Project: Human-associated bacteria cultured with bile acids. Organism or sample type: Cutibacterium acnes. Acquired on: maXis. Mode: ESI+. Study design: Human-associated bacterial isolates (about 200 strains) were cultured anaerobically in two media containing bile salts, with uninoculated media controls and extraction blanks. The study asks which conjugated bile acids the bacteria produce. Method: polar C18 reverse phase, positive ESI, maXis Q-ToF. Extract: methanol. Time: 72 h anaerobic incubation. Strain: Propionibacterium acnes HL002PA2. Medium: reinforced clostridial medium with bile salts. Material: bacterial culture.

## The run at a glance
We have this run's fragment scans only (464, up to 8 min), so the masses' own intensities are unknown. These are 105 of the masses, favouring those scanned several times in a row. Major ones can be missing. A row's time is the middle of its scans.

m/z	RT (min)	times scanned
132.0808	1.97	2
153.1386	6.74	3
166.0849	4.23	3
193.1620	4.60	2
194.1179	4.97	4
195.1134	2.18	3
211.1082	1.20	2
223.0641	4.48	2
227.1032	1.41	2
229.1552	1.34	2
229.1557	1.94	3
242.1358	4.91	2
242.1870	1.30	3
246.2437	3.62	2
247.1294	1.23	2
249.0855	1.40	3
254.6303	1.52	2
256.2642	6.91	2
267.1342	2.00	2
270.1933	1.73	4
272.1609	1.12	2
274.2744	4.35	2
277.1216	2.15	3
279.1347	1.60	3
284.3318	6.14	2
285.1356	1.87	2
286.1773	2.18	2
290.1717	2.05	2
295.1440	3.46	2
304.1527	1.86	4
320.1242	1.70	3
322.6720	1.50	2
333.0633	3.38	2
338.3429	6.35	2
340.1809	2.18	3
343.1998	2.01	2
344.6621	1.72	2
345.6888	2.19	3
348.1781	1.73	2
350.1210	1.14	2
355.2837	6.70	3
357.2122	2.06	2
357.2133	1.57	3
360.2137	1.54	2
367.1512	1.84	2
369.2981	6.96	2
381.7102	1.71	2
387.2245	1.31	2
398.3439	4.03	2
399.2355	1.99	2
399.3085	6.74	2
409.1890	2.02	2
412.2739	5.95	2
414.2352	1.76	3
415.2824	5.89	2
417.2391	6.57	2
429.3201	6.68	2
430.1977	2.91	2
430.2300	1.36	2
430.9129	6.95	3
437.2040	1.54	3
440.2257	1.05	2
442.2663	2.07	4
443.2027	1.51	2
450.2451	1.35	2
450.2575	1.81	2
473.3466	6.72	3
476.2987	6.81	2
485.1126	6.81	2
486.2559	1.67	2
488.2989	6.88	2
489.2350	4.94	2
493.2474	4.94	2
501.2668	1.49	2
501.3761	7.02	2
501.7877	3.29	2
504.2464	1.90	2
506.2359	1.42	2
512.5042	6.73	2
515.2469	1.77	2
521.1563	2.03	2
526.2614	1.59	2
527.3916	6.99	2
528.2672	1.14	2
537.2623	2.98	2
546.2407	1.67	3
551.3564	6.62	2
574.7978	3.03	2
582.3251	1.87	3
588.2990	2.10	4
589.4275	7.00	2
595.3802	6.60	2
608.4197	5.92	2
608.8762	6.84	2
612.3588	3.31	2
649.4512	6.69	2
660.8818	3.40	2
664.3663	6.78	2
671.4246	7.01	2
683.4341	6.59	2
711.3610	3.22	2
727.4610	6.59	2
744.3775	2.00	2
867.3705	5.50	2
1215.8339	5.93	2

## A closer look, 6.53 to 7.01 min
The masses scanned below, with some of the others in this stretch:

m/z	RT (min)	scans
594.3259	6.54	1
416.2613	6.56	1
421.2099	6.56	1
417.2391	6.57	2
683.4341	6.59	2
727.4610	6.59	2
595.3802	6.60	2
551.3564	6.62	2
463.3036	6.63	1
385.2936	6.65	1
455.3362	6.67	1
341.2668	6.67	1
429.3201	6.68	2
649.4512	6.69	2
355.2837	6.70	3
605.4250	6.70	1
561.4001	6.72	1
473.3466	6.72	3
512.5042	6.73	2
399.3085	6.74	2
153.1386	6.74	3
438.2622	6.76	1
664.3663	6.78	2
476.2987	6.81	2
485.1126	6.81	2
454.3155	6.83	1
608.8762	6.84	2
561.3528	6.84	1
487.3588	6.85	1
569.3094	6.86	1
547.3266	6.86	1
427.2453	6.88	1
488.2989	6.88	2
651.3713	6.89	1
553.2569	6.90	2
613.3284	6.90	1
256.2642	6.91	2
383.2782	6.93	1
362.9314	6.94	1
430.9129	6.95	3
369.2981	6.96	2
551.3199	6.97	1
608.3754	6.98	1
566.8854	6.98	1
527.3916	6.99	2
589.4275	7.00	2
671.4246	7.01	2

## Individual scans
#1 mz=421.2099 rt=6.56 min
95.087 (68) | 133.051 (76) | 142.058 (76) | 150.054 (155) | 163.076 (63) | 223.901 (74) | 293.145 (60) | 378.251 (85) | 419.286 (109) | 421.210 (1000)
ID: Tentative composition C23H30N2NaO4+. A better scan would help confirm this.

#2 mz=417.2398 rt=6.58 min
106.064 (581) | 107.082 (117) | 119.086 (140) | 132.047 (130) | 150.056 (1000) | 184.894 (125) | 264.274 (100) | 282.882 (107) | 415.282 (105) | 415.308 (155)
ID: Tentative composition C23H33N2O5+. A better scan would help confirm this. Some main peaks are unassigned, so the spectrum may be mixed.

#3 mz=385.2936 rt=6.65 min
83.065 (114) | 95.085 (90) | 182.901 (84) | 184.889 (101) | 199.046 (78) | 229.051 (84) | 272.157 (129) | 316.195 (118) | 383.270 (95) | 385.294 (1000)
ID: Likely siloxane background ion. A better scan would help confirm this.

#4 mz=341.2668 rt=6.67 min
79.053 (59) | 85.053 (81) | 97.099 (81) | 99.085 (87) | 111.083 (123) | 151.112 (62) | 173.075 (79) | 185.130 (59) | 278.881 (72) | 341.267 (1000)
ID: Tentative composition C20H37O4+. A better scan would help confirm this.

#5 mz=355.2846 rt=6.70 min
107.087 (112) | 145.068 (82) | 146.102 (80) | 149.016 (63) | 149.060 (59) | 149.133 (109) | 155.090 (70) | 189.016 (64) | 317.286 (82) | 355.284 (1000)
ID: Tentative composition C21H39O4+.

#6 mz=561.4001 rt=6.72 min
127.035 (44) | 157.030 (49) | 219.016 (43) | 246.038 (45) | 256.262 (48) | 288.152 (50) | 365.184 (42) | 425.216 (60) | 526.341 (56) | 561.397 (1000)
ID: Tentative composition C28H58NaO9+. A better scan would help confirm this.

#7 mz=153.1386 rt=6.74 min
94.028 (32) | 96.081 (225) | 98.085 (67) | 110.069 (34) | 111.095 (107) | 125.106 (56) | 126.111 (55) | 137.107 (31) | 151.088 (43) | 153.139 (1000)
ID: Composition C9H17N2+; not identified further. A better scan would help confirm this.

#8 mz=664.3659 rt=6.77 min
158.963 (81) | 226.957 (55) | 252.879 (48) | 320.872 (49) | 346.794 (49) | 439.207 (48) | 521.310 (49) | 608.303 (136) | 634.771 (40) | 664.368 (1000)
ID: Neutral losses: C4H8 to 608.303.

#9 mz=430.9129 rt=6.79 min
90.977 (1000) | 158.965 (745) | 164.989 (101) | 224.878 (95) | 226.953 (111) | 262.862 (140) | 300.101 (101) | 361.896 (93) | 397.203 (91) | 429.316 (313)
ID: Likely salt cluster ion. A better scan would help confirm this.

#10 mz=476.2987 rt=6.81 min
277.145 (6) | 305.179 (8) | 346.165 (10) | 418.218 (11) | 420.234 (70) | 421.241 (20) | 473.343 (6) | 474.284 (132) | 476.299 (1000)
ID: Tentative composition C25H43NNaO6+. A better scan would help confirm this.

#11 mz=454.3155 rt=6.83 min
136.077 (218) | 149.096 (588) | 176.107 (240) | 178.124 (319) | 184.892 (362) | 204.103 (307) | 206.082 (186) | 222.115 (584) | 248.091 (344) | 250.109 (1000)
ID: Small ions: 149.096 C10H13O+.

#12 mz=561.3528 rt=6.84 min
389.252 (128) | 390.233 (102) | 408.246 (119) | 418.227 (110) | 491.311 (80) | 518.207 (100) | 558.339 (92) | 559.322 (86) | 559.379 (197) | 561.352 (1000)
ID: Tentative composition C29H50N2NaO7+. A better scan would help confirm this.

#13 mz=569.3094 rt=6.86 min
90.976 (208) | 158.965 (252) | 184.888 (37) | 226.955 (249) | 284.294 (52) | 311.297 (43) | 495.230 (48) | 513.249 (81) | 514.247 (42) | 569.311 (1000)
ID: Tentative composition C31H46NaO8+. A better scan would help confirm this.

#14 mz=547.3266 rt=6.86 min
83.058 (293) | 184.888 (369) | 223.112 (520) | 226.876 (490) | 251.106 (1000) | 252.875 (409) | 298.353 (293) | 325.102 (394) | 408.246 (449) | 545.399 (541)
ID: Tentative composition C31H47O8+. Another ion of the same compound would help confirm this. Some main peaks are unassigned, so the spectrum may be mixed.

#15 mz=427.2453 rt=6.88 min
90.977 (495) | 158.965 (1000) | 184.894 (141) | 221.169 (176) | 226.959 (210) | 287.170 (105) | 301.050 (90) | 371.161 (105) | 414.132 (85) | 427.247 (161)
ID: Tentative composition C24H36NaO5+. A better scan would help confirm this. Some main peaks are unassigned, so the spectrum may be mixed.

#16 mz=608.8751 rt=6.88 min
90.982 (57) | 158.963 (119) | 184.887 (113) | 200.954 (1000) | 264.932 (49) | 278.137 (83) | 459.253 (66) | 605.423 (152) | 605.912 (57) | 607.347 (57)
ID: Likely inorganic or metal-containing ion. A better scan would help confirm this.

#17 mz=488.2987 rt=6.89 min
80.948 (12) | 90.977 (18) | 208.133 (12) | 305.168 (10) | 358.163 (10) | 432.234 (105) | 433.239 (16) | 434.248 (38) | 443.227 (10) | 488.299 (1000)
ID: Tentative composition C26H43NNaO6+.
Peak formulas, by exact mass: 208.133 = C12H18NO2+; 358.163 = C18H25NNaO5+; 432.234 = C22H35NNaO6+ loss of C4H8; 488.299 = precursor

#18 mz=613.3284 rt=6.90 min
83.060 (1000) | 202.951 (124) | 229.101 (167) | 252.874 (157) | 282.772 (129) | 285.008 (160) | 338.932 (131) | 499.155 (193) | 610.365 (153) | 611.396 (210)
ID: Tentative composition C34H37N12+. A better scan would help confirm this. Some main peaks are unassigned, so the spectrum may be mixed.

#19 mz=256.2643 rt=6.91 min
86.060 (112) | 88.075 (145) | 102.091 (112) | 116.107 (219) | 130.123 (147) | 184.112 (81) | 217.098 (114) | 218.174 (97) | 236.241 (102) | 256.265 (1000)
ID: Ion C16H34NO+, likely [M+H]+ of C16H33NO; structure open.

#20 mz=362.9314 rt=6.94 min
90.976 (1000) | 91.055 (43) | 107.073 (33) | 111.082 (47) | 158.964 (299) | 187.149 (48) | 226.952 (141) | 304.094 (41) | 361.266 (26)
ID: Reads as salt cluster ion (C2H9O10SNa6+).

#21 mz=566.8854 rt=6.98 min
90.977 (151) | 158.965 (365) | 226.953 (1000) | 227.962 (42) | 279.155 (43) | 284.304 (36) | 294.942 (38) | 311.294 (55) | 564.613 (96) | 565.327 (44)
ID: Likely salt cluster ion.

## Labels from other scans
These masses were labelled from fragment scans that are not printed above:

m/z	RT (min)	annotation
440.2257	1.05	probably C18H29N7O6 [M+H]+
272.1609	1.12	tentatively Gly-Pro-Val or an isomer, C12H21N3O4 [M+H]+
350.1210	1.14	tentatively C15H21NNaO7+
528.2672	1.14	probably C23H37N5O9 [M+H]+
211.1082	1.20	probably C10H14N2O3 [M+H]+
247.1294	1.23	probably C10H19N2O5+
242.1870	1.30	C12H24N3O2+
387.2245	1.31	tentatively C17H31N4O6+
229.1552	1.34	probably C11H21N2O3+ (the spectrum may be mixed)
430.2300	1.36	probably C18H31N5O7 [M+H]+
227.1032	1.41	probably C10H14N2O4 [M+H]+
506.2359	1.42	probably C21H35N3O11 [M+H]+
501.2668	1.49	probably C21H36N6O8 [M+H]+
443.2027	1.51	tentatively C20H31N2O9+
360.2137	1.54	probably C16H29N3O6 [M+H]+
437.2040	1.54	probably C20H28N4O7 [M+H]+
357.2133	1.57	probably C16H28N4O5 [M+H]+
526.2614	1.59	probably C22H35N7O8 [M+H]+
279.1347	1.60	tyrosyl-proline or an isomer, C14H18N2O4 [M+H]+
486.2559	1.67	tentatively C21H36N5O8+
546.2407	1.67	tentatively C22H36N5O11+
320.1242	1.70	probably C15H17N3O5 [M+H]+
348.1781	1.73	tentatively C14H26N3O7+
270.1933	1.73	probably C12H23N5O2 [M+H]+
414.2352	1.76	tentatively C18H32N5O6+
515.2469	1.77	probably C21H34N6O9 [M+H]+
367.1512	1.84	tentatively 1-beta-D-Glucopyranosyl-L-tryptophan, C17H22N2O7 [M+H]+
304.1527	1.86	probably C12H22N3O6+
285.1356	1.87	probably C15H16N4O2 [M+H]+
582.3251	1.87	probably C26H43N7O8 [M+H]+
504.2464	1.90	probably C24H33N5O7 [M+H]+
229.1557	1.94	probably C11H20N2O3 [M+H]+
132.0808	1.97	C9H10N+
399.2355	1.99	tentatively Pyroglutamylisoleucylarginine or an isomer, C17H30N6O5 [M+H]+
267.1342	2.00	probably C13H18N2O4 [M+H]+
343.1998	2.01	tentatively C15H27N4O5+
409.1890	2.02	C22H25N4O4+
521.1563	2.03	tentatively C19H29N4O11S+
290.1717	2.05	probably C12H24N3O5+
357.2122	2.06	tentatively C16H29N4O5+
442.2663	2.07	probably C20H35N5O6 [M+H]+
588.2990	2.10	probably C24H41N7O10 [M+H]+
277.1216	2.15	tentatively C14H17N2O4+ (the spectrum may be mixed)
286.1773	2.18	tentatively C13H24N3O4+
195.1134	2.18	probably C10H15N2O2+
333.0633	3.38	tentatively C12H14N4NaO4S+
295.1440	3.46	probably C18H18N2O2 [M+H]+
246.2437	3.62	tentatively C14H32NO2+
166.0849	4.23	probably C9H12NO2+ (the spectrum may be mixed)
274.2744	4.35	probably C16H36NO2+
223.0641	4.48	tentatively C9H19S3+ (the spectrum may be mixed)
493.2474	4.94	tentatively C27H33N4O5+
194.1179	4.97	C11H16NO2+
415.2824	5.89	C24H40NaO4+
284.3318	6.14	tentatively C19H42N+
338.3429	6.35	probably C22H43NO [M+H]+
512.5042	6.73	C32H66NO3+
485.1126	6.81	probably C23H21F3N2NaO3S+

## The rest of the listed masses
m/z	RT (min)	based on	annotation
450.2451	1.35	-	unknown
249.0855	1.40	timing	probably [M+Na]+ of the molecule that gives 227.1032 (C10H14N2O4)
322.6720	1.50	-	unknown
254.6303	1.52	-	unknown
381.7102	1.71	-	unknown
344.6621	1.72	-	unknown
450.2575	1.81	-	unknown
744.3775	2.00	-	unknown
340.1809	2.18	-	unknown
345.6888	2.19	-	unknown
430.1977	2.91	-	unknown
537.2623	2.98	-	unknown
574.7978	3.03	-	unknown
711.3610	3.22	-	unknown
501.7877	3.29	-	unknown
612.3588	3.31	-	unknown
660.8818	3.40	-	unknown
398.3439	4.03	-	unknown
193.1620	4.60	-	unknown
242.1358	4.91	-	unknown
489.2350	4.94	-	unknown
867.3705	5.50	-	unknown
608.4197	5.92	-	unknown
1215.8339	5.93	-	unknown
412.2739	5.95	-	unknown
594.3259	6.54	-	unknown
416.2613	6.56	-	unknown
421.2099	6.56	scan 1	tentatively C23H30N2NaO4+
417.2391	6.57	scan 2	tentatively C23H33N2O5+ (the spectrum may be mixed)
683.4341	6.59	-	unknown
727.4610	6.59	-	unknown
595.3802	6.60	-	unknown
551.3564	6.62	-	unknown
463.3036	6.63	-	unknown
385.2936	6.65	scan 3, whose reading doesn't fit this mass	unknown
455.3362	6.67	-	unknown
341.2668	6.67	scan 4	tentatively C20H37O4+
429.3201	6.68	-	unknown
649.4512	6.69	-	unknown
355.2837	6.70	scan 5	tentatively C21H39O4+
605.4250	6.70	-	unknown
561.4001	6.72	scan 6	tentatively C28H58NaO9+
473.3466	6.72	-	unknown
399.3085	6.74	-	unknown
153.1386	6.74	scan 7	probably C9H17N2+
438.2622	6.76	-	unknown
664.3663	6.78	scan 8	unknown
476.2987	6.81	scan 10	tentatively C25H43NNaO6+
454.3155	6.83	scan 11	unknown
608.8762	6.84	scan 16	probably an inorganic or metal-containing ion
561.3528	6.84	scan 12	tentatively C29H50N2NaO7+
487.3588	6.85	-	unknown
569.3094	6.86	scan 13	tentatively C31H46NaO8+
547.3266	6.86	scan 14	tentatively C31H47O8+ (the spectrum may be mixed)
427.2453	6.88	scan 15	tentatively C24H36NaO5+ (the spectrum may be mixed)
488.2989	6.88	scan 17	tentatively C26H43NNaO6+
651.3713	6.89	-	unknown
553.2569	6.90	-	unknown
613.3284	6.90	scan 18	tentatively C34H37N12+ (the spectrum may be mixed)
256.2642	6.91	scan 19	probably C16H33NO [M+H]+
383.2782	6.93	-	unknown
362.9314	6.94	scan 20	probably a salt cluster ion
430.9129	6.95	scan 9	probably a salt cluster ion
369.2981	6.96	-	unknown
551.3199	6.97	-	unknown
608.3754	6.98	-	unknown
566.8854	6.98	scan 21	probably a salt cluster ion
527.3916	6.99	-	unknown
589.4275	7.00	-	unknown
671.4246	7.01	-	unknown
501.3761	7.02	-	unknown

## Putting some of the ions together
- At 1.41 min, 2 masses probably come from one molecule, C10H14N2O4: 227.1032 [M+H]+ and 249.0855 [M+Na]+.